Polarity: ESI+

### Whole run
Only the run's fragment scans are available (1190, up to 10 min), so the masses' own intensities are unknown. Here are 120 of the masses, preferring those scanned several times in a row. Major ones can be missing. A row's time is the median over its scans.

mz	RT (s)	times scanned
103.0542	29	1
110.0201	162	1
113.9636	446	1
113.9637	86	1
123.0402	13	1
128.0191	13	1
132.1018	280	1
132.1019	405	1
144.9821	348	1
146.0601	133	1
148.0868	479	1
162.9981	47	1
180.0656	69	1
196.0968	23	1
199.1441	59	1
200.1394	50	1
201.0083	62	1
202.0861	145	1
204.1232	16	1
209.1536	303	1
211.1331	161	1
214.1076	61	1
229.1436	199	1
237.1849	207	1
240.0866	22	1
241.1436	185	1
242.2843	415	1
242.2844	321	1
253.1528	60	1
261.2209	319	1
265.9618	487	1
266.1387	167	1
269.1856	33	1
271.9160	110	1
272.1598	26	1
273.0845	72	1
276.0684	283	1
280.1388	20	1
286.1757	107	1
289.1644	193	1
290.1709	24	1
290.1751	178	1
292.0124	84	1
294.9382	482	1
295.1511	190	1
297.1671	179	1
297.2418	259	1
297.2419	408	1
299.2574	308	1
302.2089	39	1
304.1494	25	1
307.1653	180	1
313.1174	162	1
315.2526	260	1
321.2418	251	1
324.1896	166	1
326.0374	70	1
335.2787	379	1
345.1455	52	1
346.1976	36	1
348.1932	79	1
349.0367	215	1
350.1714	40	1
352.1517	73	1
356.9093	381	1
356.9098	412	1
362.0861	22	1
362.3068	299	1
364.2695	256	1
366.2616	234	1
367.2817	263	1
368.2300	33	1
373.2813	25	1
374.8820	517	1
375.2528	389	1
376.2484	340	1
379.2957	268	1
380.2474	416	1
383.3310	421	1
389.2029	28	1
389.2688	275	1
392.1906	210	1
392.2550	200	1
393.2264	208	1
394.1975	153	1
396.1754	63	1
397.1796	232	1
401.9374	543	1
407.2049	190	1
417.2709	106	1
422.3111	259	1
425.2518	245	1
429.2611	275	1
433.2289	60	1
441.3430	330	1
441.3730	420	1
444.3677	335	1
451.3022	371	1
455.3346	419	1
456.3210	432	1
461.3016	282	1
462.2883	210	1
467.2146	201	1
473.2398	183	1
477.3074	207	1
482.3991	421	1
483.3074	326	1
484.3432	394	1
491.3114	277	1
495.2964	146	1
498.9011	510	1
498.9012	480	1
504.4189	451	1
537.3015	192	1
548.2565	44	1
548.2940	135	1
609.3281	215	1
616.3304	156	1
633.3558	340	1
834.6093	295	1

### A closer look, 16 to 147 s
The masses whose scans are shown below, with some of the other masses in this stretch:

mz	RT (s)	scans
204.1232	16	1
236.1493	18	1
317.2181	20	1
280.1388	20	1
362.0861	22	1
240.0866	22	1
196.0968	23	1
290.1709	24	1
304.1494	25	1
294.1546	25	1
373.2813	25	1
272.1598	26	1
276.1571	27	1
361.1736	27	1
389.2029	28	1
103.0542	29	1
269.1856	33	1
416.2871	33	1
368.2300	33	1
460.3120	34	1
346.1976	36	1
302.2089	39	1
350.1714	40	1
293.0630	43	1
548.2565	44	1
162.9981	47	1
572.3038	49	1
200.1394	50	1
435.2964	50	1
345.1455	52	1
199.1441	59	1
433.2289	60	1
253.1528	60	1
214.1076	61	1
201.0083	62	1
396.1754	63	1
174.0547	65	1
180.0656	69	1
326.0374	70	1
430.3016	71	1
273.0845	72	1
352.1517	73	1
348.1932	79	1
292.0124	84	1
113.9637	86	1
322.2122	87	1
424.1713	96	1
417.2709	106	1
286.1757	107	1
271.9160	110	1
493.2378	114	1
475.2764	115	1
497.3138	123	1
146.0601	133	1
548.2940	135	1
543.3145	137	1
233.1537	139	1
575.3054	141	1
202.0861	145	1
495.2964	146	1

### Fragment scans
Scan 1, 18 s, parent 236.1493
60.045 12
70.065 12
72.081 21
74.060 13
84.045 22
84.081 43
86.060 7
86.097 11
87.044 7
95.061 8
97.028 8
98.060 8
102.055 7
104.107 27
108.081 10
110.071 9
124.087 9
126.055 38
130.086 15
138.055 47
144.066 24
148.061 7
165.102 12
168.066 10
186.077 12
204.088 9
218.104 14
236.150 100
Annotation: Best ion formula, uncertain: C10H22NO5+. A better scan would help confirm this.
Peaks: 236.150: precursor | 148.061: C5H10NO4+ (C5H12O lost) | 138.055: C7H8NO2+ | 130.086: C6H12NO2+ (C4H10O3 lost) | 126.055: C6H8NO2+ | 108.081: C7H10N+ | 104.107: C5H14NO+ (C5H8O4 lost) | 102.055: C4H8NO2+ (C6H14O3 lost) | 98.060: C5H8NO+ | 97.028: C5H5O2+ | 87.044: C4H7O2+ (C6H15NO3 lost) | 86.097: C5H12N+ (C5H10O5 lost) | 86.060: C4H8NO+ (C6H14O4 lost) | 84.081: C5H10N+ (C5H12O5 lost) | 84.045: C4H6NO+ | 74.060: C3H8NO+ (C7H14O4 lost) | 72.081: C4H10N+ (C6H12O5 lost) | 70.065: C4H8N+ (C6H14O5 lost) | 60.045: C2H6NO+ (C8H16O4 lost)
Possible structures for C10H21NO5 [M+H]+ (probability): CC(C)(C)OC1OC(CO)C(O)C(O)C1N, p=0.14 | 3-(tert-butylamino)-6-(hydroxymethyl)oxane-2,4,5-triol, CC(C)(C)NC1C(O)OC(CO)C(O)C1O, p=0.08 | 5-amino-6-butoxy-2-(hydroxymethyl)oxane-3,4-diol, CCCCOC1OC(CO)C(O)C(O)C1N, p=0.08 | none of these, p=0.70

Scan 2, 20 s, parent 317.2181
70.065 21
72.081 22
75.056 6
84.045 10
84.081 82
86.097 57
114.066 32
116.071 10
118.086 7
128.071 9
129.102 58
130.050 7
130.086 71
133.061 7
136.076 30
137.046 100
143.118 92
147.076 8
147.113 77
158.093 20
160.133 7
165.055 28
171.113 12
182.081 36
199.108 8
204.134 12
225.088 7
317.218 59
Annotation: Ion C14H29N4O4+, likely [M+H]+ of C14H28N4O4; structure open.
Peaks: 317.218: precursor | 204.134: C8H18N3O3+ (C6H11NO lost) | 199.108: C9H15N2O3+ (C5H14N2O lost) | 171.113: C8H15N2O2+ (C6H14N2O2 lost) | 165.055: C9H9O3+ | 160.133: C8H18NO2+ (C6H11N3O2 lost) | 158.093: C6H12N3O2+ (C8H17NO2 lost) | 147.113: C6H15N2O2+ (C8H14N2O2 lost) | 147.076: C5H11N2O3+ (C9H18N2O lost) | 143.118: C7H15N2O+ (C7H14N2O3 lost) | 137.046: C5H5N4O+ | 136.076: C8H10NO+ | 133.061: C4H9N2O3+ (C10H20N2O lost) | 130.086: C6H12NO2+ (C8H17N3O2 lost) | 130.050: C5H8NO3+ (C9H21N3O lost) | 129.102: C6H13N2O+ (C8H16N2O3 lost) | 128.071: C6H10NO2+ (C8H19N3O2 lost) | 118.086: C5H12NO2+ (C9H17N3O2 lost) | 114.066: C4H8N3O+ | 86.097: C5H12N+ | 84.081: C5H10N+ | 84.045: C4H6NO+ | 75.056: C2H7N2O+ | 72.081: C4H10N+ | 70.065: C4H8N+
Possible structures for C14H28N4O4 [M+H]+ (probability): glycylisoleucyllysine, CCC(C)C(NC(=O)CN)C(=O)NC(CCCCN)C(=O)O, p=0.06 | leucylglycyllysine, CC(C)CC(N)C(=O)NCC(=O)NC(CCCCN)C(=O)O, p=0.03 | isoleucylglycyllysine, CCC(C)C(N)C(=O)NCC(=O)NC(CCCCN)C(=O)O, p=0.03 | none of these, p=0.88

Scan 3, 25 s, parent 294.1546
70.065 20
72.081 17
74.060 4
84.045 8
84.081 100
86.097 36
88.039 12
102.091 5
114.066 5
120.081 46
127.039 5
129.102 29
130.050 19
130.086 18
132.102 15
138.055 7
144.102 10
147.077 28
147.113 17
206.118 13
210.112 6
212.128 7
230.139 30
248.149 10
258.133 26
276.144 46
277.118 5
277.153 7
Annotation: Ion C12H24NO7+, likely [M+H]+ of C12H23NO7; structure open. A better scan would help confirm this.
Peaks: 276.144: C12H22NO6+ (H2O lost) | 258.133: C12H20NO5+ (2 H2O lost) | 248.149: C11H22NO5+ (CH2O2 lost) | 230.139: C11H20NO4+ (CH2O2 + H2O lost) | 212.128: C11H18NO3+ | 210.112: C11H16NO3+ | 144.102: C7H14NO2+ (C5H10O5 lost) | 138.055: C7H8NO2+ | 132.102: C6H14NO2+ (C6H10O5 lost) | 130.086: C6H12NO2+ (C6H12O5 lost) | 130.050: C5H8NO3+ (C7H16O4 lost) | 127.039: C6H7O3+ | 120.081: C8H10N+ | 102.091: C5H12NO+ (C7H12O6 lost) | 88.039: C3H6NO2+ | 86.097: C5H12N+ | 84.081: C5H10N+ | 84.045: C4H6NO+ | 74.060: C3H8NO+ | 72.081: C4H10N+ | 70.065: C4H8N+

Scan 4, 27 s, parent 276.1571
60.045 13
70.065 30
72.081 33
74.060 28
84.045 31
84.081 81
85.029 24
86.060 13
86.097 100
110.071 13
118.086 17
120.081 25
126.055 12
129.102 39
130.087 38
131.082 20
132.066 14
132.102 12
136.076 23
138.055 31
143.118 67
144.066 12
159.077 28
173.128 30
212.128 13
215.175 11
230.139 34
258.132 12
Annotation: Low-mass fragments fit 159.077 C6H11N2O3+, 144.066 C6H10NO3+, 143.118 C7H15N2O+, 138.055 C7H8NO2+, 136.076 C8H10NO+, 132.102 C6H14NO2+, 132.066 C5H10NO3+, 131.082 C5H11N2O2+, 130.087 C6H12NO2+, 129.102 C6H13N2O+, 126.055 C6H8NO2+, 120.081 C8H10N+, 118.086 C5H12NO2+, 110.071 C5H8N3+, 86.097 C5H12N+, 86.060 C4H8NO+, 85.029 C4H5O2+, 84.081 C5H10N+, 84.045 C4H6NO+, 74.060 C3H8NO+, 72.081 C4H10N+, 70.065 C4H8N+, 60.045 C2H6NO+.

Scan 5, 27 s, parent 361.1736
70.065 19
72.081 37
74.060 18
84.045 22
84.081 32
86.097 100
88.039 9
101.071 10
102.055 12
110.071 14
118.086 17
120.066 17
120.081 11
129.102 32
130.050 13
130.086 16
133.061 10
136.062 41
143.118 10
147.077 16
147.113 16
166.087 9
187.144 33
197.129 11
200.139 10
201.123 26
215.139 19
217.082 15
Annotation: Ion C14H25N4O7+, likely [M+H]+ of C14H24N4O7; structure open.
Peaks: 217.082: C8H13N2O5+ (C6H12N2O2 lost) | 215.139: C10H19N2O3+ (C4H6N2O4 lost) | 201.123: C9H17N2O3+ (C5H8N2O4 lost) | 200.139: C9H18N3O2+ (C5H7NO5 lost) | 197.129: C10H17N2O2+ (C4H8N2O5 lost) | 187.144: C9H19N2O2+ (C5H6N2O5 lost) | 166.087: C9H12NO2+ (C5H13N3O5 lost) | 147.113: C6H15N2O2+ | 147.077: C5H11N2O3+ | 143.118: C7H15N2O+ | 133.061: C4H9N2O3+ | 130.086: C6H12NO2+ | 130.050: C5H8NO3+ | 129.102: C6H13N2O+ | 120.081: C8H10N+ | 120.066: C4H10NO3+ | 118.086: C5H12NO2+ | 110.071: C5H8N3+ | 102.055: C4H8NO2+ | 101.071: C4H9N2O+ | 88.039: C3H6NO2+ | 86.097: C5H12N+ | 84.081: C5H10N+ | 84.045: C4H6NO+ | 74.060: C3H8NO+ | 72.081: C4H10N+ | 70.065: C4H8N+

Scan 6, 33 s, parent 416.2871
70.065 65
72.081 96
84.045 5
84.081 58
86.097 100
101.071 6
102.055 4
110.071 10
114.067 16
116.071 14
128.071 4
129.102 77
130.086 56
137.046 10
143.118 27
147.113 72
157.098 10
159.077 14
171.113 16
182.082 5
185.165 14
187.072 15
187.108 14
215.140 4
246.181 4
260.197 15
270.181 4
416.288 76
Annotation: Level 3: related to the [M+H]+ ion of leucylvalyllysine, CC(C)CC(N)C(=O)NC(C(=O)NC(CCCCN)C(=O)O)C(C)C, with +C2H3NO (+57.0215 Da). Formula C19H37N5O5, [M+H]+. The link is tentative.
Peaks: 416.288: precursor | 270.181: C13H24N3O3+ (C6H14N2O2 lost) | 260.197: C12H26N3O3+ (C7H12N2O2 lost) | 246.181: C11H24N3O3+ (C8H14N2O2 lost) | 187.108: C8H15N2O3+ | 187.072: C7H11N2O4+ | 185.165: C10H21N2O+ | 182.082: C9H12NO3+ | 159.077: C6H11N2O3+ | 147.113: C6H15N2O2+ | 143.118: C7H15N2O+ | 130.086: C6H12NO2+ | 129.102: C6H13N2O+ | 116.071: C5H10NO2+ | 110.071: C5H8N3+ | 102.055: C4H8NO2+ | 101.071: C4H9N2O+ | 86.097: C5H12N+ | 84.081: C5H10N+ | 84.045: C4H6NO+ | 72.081: C4H10N+ | 70.065: C4H8N+

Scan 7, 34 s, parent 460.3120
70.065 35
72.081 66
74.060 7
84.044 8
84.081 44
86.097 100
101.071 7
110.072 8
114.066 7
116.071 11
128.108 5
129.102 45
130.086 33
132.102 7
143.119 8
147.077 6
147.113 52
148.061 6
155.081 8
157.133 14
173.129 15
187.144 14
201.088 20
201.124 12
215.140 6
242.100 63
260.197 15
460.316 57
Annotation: Ion C21H42N5O6+, likely [M+H]+ of C21H41N5O6; structure open. Likely class: Polypeptides.
Peaks: 460.316: precursor | 260.197: C12H26N3O3+ | 242.100: C9H14N4O4+• | 215.140: C10H19N2O3+ | 201.124: C9H17N2O3+ | 201.088: C8H13N2O4+ | 187.144: C9H19N2O2+ | 173.129: C8H17N2O2+ | 157.133: C8H17N2O+ | 155.081: C7H11N2O2+ | 147.113: C6H15N2O2+ | 147.077: C5H11N2O3+ | 143.119: C7H15N2O+ | 132.102: C6H14NO2+ | 130.086: C6H12NO2+ | 129.102: C6H13N2O+ | 128.108: C7H14NO+ | 116.071: C5H10NO2+ | 114.066: C4H8N3O+ | 110.072: C5H8N3+ | 101.071: C4H9N2O+ | 86.097: C5H12N+ | 84.081: C5H10N+ | 84.044: C4H6NO+ | 74.060: C3H8NO+ | 72.081: C4H10N+ | 70.065: C4H8N+
Possible structures for C21H41N5O6 [M+H]+ (probability): CC(C)CC(N)C(=O)NC(C(=O)NC(C(=O)NC(CCCCN)C(=O)O)C(C)C)C(C)O (in silico), p=0.06 | CC(C)CC(NC(=O)C(NC(=O)C(N)C(C)C)C(C)O)C(=O)NC(CCCCN)C(=O)O (in silico), p=0.04 | none of these, p=0.90

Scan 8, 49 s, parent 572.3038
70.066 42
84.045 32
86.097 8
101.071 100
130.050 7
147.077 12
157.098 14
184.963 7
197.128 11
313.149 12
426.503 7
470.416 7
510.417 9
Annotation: Ion C24H42N7O9+, likely [M+H]+ of C24H41N7O9; structure open. Likely class: Polypeptides.
Peaks: 313.149: C12H25O9+ | 197.128: C10H17N2O2+ | 157.098: C7H13N2O2+ | 147.077: C5H11N2O3+ | 130.050: C5H8NO3+ | 101.071: C4H9N2O+ | 86.097: C5H12N+ | 84.045: C4H6NO+ | 70.066: C4H8N+

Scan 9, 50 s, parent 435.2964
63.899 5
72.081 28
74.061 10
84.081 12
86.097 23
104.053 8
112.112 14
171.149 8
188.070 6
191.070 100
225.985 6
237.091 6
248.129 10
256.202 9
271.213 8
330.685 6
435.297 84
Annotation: Tentative formulas, best first: C23H39N4O4+, score 0.63. If right, neutral C23H38N4O4, [M+H]+. Assuming C23H39N4O4+: peaks explained: 271.213 C13H27N4O2+, 256.202 C13H26N3O2+, 248.129 C14H18NO3+, 237.091 C16H13O2+, 191.070 C11H11O3+, 188.070 C11H10NO2+, 171.149 C9H19N2O+, 112.112 C7H14N+, 86.097 C5H12N+, 84.081 C5H10N+, 74.061 C3H8NO+, 72.081 C4H10N+.

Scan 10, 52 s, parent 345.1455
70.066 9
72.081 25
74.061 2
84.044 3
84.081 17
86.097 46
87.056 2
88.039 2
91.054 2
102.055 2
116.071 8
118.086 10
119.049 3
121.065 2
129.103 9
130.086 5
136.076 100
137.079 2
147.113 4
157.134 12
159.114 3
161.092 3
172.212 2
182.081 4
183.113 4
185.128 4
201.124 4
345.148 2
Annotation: [M+H]+ of C18H20N2O5; a weak lead is Tyr-Tyr, NC(Cc1ccc(O)cc1)C(=O)NC(Cc1ccc(O)cc1)C(=O)O or something close to it. Likely class: Carboxylic acids and derivatives.
Peaks: 345.148: precursor | 183.113: C9H15N2O2+ (C9H6O3 lost) | 147.113: C6H15N2O2+ (C12H6O3 lost) | 136.076: C8H10NO+ | 130.086: C6H12NO2+ | 129.103: C6H13N2O+ | 118.086: C5H12NO2+ | 116.071: C5H10NO2+ | 86.097: C5H12N+ | 84.081: C5H10N+ | 72.081: C4H10N+ | 70.066: C4H8N+

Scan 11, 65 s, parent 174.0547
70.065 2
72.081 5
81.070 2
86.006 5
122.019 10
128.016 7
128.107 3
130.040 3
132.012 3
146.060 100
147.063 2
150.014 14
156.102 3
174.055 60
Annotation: Ion C10H8NO2+, likely [M+H]+ of C10H7NO2; structure open. A better scan would help confirm this.
Peaks: 174.055: precursor | 146.060: C9H8NO+ (CO lost)

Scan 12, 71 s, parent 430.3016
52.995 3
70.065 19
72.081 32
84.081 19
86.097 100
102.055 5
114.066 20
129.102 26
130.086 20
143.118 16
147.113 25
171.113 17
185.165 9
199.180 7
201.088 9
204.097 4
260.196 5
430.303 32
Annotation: Ion C20H40N5O5+, likely [M+H]+ of C20H39N5O5; structure open. Likely class: Polypeptides.
Peaks: 430.303: precursor | 201.088: C8H13N2O4+ | 199.180: C11H23N2O+ | 185.165: C10H21N2O+ | 171.113: C8H15N2O2+ | 147.113: C6H15N2O2+ | 143.118: C7H15N2O+ | 130.086: C6H12NO2+ | 129.102: C6H13N2O+ | 114.066: C4H8N3O+ | 102.055: C4H8NO2+ | 86.097: C5H12N+ | 84.081: C5H10N+ | 72.081: C4H10N+ | 70.065: C4H8N+

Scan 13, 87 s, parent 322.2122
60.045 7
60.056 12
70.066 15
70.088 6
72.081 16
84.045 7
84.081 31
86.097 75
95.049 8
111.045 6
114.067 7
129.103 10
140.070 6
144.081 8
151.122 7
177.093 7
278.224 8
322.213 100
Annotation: Composition C17H28N3O3+; not identified further.
Peaks: 322.213: precursor | 278.224: C16H28N3O+ (CO2 lost) | 151.122: C9H15N2+ (C8H13NO3 lost) | 144.081: C10H10N+ (C7H18N2O3 lost) | 140.070: C7H10NO2+ (C10H18N2O lost) | 129.103: C6H13N2O+ (C11H15NO2 lost) | 114.067: C4H8N3O+ | 111.045: C6H7O2+ | 95.049: C6H7O+ | 86.097: C5H12N+ | 84.081: C5H10N+ | 84.045: C4H6NO+ | 72.081: C4H10N+ | 70.066: C4H8N+ | 60.045: C2H6NO+

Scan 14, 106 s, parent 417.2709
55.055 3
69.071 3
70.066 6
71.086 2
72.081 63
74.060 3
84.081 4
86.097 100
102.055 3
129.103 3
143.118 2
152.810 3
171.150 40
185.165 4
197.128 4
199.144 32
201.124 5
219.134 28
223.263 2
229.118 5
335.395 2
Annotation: Ion C19H37N4O6+, likely [M+H]+ of C19H36N4O6; structure open.
Peaks: 229.118: C10H17N2O4+ (C9H20N2O2 lost) | 219.134: C9H19N2O4+ (C10H18N2O2 lost) | 201.124: C9H17N2O3+ | 199.144: C10H19N2O2+ | 171.150: C9H19N2O+ | 86.097: C5H12N+ | 84.081: C5H10N+ | 72.081: C4H10N+ | 70.066: C4H8N+
Possible structures for C19H36N4O6 [M+H]+ (probability): CCC(C)C(NC(=O)C(NC(=O)C(N)C(C)C)C(C)C)C(=O)NC(CO)C(=O)O (in silico), p=0.08 | CC(C)CC(NC(=O)C(NC(=O)C(N)C(C)C)C(C)C)C(=O)NC(CO)C(=O)O (in silico), p=0.03 | none of these, p=0.89

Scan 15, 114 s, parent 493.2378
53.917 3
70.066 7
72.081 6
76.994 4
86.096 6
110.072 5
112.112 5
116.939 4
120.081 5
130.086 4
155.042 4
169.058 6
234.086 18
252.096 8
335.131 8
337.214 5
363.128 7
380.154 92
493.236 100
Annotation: Ion C20H34N6NaO7+, likely [M+Na]+ of C20H34N6O7; structure open.
Peaks: 493.236: precursor | 380.154: C14H23N5NaO6+ (C6H11NO lost) | 363.128: C14H20N4NaO6+ (C6H14N2O lost) | 337.214: C19H25N6+ | 335.131: C10H19N6O7+ (C10H15Na lost) | 252.096: C9H15N3NaO4+ | 234.086: C9H13N3NaO3+ | 169.058: C5H10N2NaO3+ | 130.086: C6H12NO2+ | 120.081: C8H10N+ | 112.112: C7H14N+ | 110.072: C5H8N3+ | 86.096: C5H12N+ | 72.081: C4H10N+ | 70.066: C4H8N+
Possible structures for C20H34N6O7 [M+Na]+ (probability): CCC(C)C(NC(=O)C(CCC(N)=O)NC(=O)C1CCCN1C(=O)C(N)CC(N)=O)C(=O)O (in silico), p=0.10 | none of these, p=0.90

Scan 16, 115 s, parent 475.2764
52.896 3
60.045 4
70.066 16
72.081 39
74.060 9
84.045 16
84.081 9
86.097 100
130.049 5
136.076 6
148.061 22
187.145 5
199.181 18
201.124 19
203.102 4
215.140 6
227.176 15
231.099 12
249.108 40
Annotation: Composition C21H39N4O8+; not identified further.
Peaks: 249.108: C9H17N2O6+ | 231.099: C9H15N2O5+ | 227.176: C12H23N2O2+ | 215.140: C10H19N2O3+ | 203.102: C8H15N2O4+ | 201.124: C9H17N2O3+ | 199.181: C11H23N2O+ | 187.145: C9H19N2O2+ | 148.061: C5H10NO4+ | 136.076: C8H10NO+ | 130.049: C5H8NO3+ | 86.097: C5H12N+ | 84.081: C5H10N+ | 84.045: C4H6NO+ | 74.060: C3H8NO+ | 72.081: C4H10N+ | 70.066: C4H8N+

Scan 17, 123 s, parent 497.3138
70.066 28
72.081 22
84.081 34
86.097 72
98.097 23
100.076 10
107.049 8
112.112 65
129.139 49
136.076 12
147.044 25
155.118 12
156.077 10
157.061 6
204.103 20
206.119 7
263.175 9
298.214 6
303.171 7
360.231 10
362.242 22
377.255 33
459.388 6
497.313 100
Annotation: Ion C28H41N4O4+, likely [M+H]+ of C28H40N4O4; structure open.
Peaks: 497.313: precursor | 377.255: C20H33N4O3+ (C8H8O lost) | 303.171: C17H23N2O3+ (C11H18N2O lost) | 298.214: C15H28N3O3+ (C13H13NO lost) | 263.175: C15H23N2O2+ | 206.119: C12H16NO2+ | 204.103: C12H14NO2+ | 157.061: C6H9N2O3+ | 156.077: C6H10N3O2+ | 155.118: C8H15N2O+ | 147.044: C9H7O2+ | 136.076: C8H10NO+ | 129.139: C7H17N2+ | 112.112: C7H14N+ | 107.049: C7H7O+ | 100.076: C5H10NO+ | 98.097: C6H12N+ | 86.097: C5H12N+ | 84.081: C5H10N+ | 72.081: C4H10N+ | 70.066: C4H8N+
Possible structures for C28H40N4O4 [M+H]+ (probability): O=C1CC(c2ccc(O)cc2)NCCCNCCCCN(C(=O)CCc2ccc(O)cc2)CCCN1 (in silico), p=0.20 | none of these, p=0.80

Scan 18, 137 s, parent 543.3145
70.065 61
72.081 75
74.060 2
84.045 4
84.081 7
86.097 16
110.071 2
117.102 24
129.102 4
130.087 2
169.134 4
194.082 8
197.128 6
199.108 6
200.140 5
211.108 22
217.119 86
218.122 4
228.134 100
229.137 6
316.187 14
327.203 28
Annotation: Ion C24H43N6O8+, likely [M+H]+ of C24H42N6O8; structure open.
Peaks: 316.187: C14H26N3O5+ | 228.134: C10H18N3O3+ | 217.119: C9H17N2O4+ | 211.108: C10H15N2O3+ | 200.140: C9H18N3O2+ | 199.108: C9H15N2O3+ | 197.128: C10H17N2O2+ | 194.082: C10H12NO3+ | 129.102: C6H13N2O+ | 117.102: C5H13N2O+ | 86.097: C5H12N+ | 84.081: C5H10N+ | 72.081: C4H10N+ | 70.065: C4H8N+
Possible structures for C24H42N6O8 [M+H]+ (probability): CC(C)C(N)C(=O)NC(CCC(N)=O)C(=O)NC(C(=O)N1CCCC1C(=O)NC(C(=O)O)C(C)O)C(C)C (in silico), p=0.10 | none of these, p=0.90

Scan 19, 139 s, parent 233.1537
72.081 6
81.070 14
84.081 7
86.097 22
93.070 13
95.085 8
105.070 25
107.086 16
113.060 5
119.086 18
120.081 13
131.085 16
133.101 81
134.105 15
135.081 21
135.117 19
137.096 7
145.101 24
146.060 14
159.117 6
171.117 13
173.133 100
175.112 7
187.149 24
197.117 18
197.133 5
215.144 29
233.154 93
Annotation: Formula only (level 4): ion C15H21O2+; adduct uncertain.
Peaks: 233.154: precursor | 215.144: C15H19O+ (H2O lost) | 197.133: C15H17+ (2 H2O lost) | 187.149: C14H19+ (CH2O2 lost) | 175.112: C12H15O+ (C3H6O lost) | 173.133: C13H17+ (C2H4O2 lost) | 171.117: C13H15+ (C2H6O2 lost) | 159.117: C12H15+ (C3H6O2 lost) | 145.101: C11H13+ (C4H8O2 lost) | 137.096: C9H13O+ (C6H8O lost) | 135.117: C10H15+ (C5H6O2 lost) | 135.081: C9H11O+ (C6H10O lost) | 133.101: C10H13+ (C5H8O2 lost) | 131.085: C10H11+ (C5H10O2 lost) | 119.086: C9H11+ (C6H10O2 lost) | 113.060: C6H9O2+ (C9H12 lost) | 107.086: C8H11+ (C7H10O2 lost) | 105.070: C8H9+ (C7H12O2 lost) | 95.085: C7H11+ (C8H10O2 lost) | 93.070: C7H9+ (C8H12O2 lost) | 81.070: C6H9+ (C9H12O2 lost)

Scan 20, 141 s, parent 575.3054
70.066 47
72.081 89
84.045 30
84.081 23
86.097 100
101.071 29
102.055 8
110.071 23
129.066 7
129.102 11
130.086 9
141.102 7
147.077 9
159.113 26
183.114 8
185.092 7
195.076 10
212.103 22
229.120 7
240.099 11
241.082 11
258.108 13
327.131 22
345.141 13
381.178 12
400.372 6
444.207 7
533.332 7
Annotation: Ion C24H43N6O10+, likely [M+H]+ of C24H42N6O10; structure open.
Peaks: 381.178: C17H25N4O6+ (C7H18N2O4 lost) | 345.141: C13H21N4O7+ | 327.131: C13H19N4O6+ | 258.108: C10H16N3O5+ | 241.082: C10H13N2O5+ | 240.099: C10H14N3O4+ | 229.120: C11H13N6+ | 212.103: C9H14N3O3+ | 185.092: C8H13N2O3+ | 183.114: C9H15N2O2+ | 159.113: C7H15N2O2+ | 147.077: C5H11N2O3+ | 141.102: C7H13N2O+ | 130.086: C6H12NO2+ | 129.102: C6H13N2O+ | 129.066: C5H9N2O2+ | 110.071: C5H8N3+ | 102.055: C4H8NO2+ | 101.071: C4H9N2O+ | 86.097: C5H12N+ | 84.081: C5H10N+ | 84.045: C4H6NO+ | 72.081: C4H10N+ | 70.066: C4H8N+

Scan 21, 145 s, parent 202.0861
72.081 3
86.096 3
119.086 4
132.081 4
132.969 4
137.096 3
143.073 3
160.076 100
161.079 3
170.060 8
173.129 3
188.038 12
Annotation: Best ion formula, uncertain: C12H12NO2+.
Peaks: 170.060: C11H8NO+ (CH4O lost) | 160.076: C10H10NO+ (C2H2O lost)

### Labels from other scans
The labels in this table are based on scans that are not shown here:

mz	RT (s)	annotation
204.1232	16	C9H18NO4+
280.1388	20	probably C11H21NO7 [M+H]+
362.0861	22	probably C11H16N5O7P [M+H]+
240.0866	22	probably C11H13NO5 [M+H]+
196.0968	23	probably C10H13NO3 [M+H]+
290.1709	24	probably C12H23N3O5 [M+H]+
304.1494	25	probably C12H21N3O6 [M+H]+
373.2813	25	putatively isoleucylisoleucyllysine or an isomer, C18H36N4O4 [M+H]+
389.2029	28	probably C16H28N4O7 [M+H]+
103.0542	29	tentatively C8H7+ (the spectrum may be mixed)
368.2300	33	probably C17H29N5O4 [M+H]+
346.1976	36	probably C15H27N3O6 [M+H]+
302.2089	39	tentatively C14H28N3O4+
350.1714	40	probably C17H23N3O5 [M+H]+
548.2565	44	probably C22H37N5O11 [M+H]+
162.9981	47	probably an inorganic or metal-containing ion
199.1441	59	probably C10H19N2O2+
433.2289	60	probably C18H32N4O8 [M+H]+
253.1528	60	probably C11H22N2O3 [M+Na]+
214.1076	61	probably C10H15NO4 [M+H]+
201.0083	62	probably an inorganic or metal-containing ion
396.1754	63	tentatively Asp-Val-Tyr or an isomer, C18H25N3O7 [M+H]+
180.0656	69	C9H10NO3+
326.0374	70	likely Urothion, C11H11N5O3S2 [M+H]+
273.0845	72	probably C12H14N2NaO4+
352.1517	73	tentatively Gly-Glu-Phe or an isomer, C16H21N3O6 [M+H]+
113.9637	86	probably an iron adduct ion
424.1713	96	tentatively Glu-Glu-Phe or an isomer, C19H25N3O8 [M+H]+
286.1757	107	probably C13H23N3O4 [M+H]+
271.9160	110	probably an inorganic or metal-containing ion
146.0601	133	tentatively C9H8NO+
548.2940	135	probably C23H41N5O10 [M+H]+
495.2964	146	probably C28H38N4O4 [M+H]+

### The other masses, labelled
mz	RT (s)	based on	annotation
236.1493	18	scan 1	tentatively C10H22NO5+
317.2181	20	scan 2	probably C14H28N4O4 [M+H]+
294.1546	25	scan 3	probably C12H23NO7 [M+H]+
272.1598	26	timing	probably [M+H-H2O]+ of the molecule that gives 290.1709 (C12H23N3O5)
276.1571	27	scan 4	unknown
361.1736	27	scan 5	probably C14H24N4O7 [M+H]+
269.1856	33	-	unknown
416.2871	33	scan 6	probably C19H37N5O5 [M+H]+
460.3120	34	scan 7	probably C21H41N5O6 [M+H]+
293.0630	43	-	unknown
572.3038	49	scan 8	probably C24H41N7O9 [M+H]+
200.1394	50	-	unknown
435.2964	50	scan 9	unknown
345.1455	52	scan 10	tentatively Tyr-Tyr or an isomer, C18H20N2O5 [M+H]+
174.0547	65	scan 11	probably C10H7NO2 [M+H]+
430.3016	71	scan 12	probably C20H39N5O5 [M+H]+
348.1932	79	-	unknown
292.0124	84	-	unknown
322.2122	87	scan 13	C17H28N3O3+
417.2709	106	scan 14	probably C19H36N4O6 [M+H]+
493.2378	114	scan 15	probably C20H34N6O7 [M+Na]+
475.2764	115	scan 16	C21H39N4O8+
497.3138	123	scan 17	probably C28H40N4O4 [M+H]+
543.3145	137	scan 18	probably C24H42N6O8 [M+H]+
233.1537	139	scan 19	C15H21O2+
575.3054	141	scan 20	probably C24H42N6O10 [M+H]+
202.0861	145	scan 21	tentatively C12H12NO2+

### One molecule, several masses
- At 24 s, 2 masses probably come from one molecule, C12H23N3O5: 290.1709 [M+H]+ and 272.1598 [M+H-H2O]+.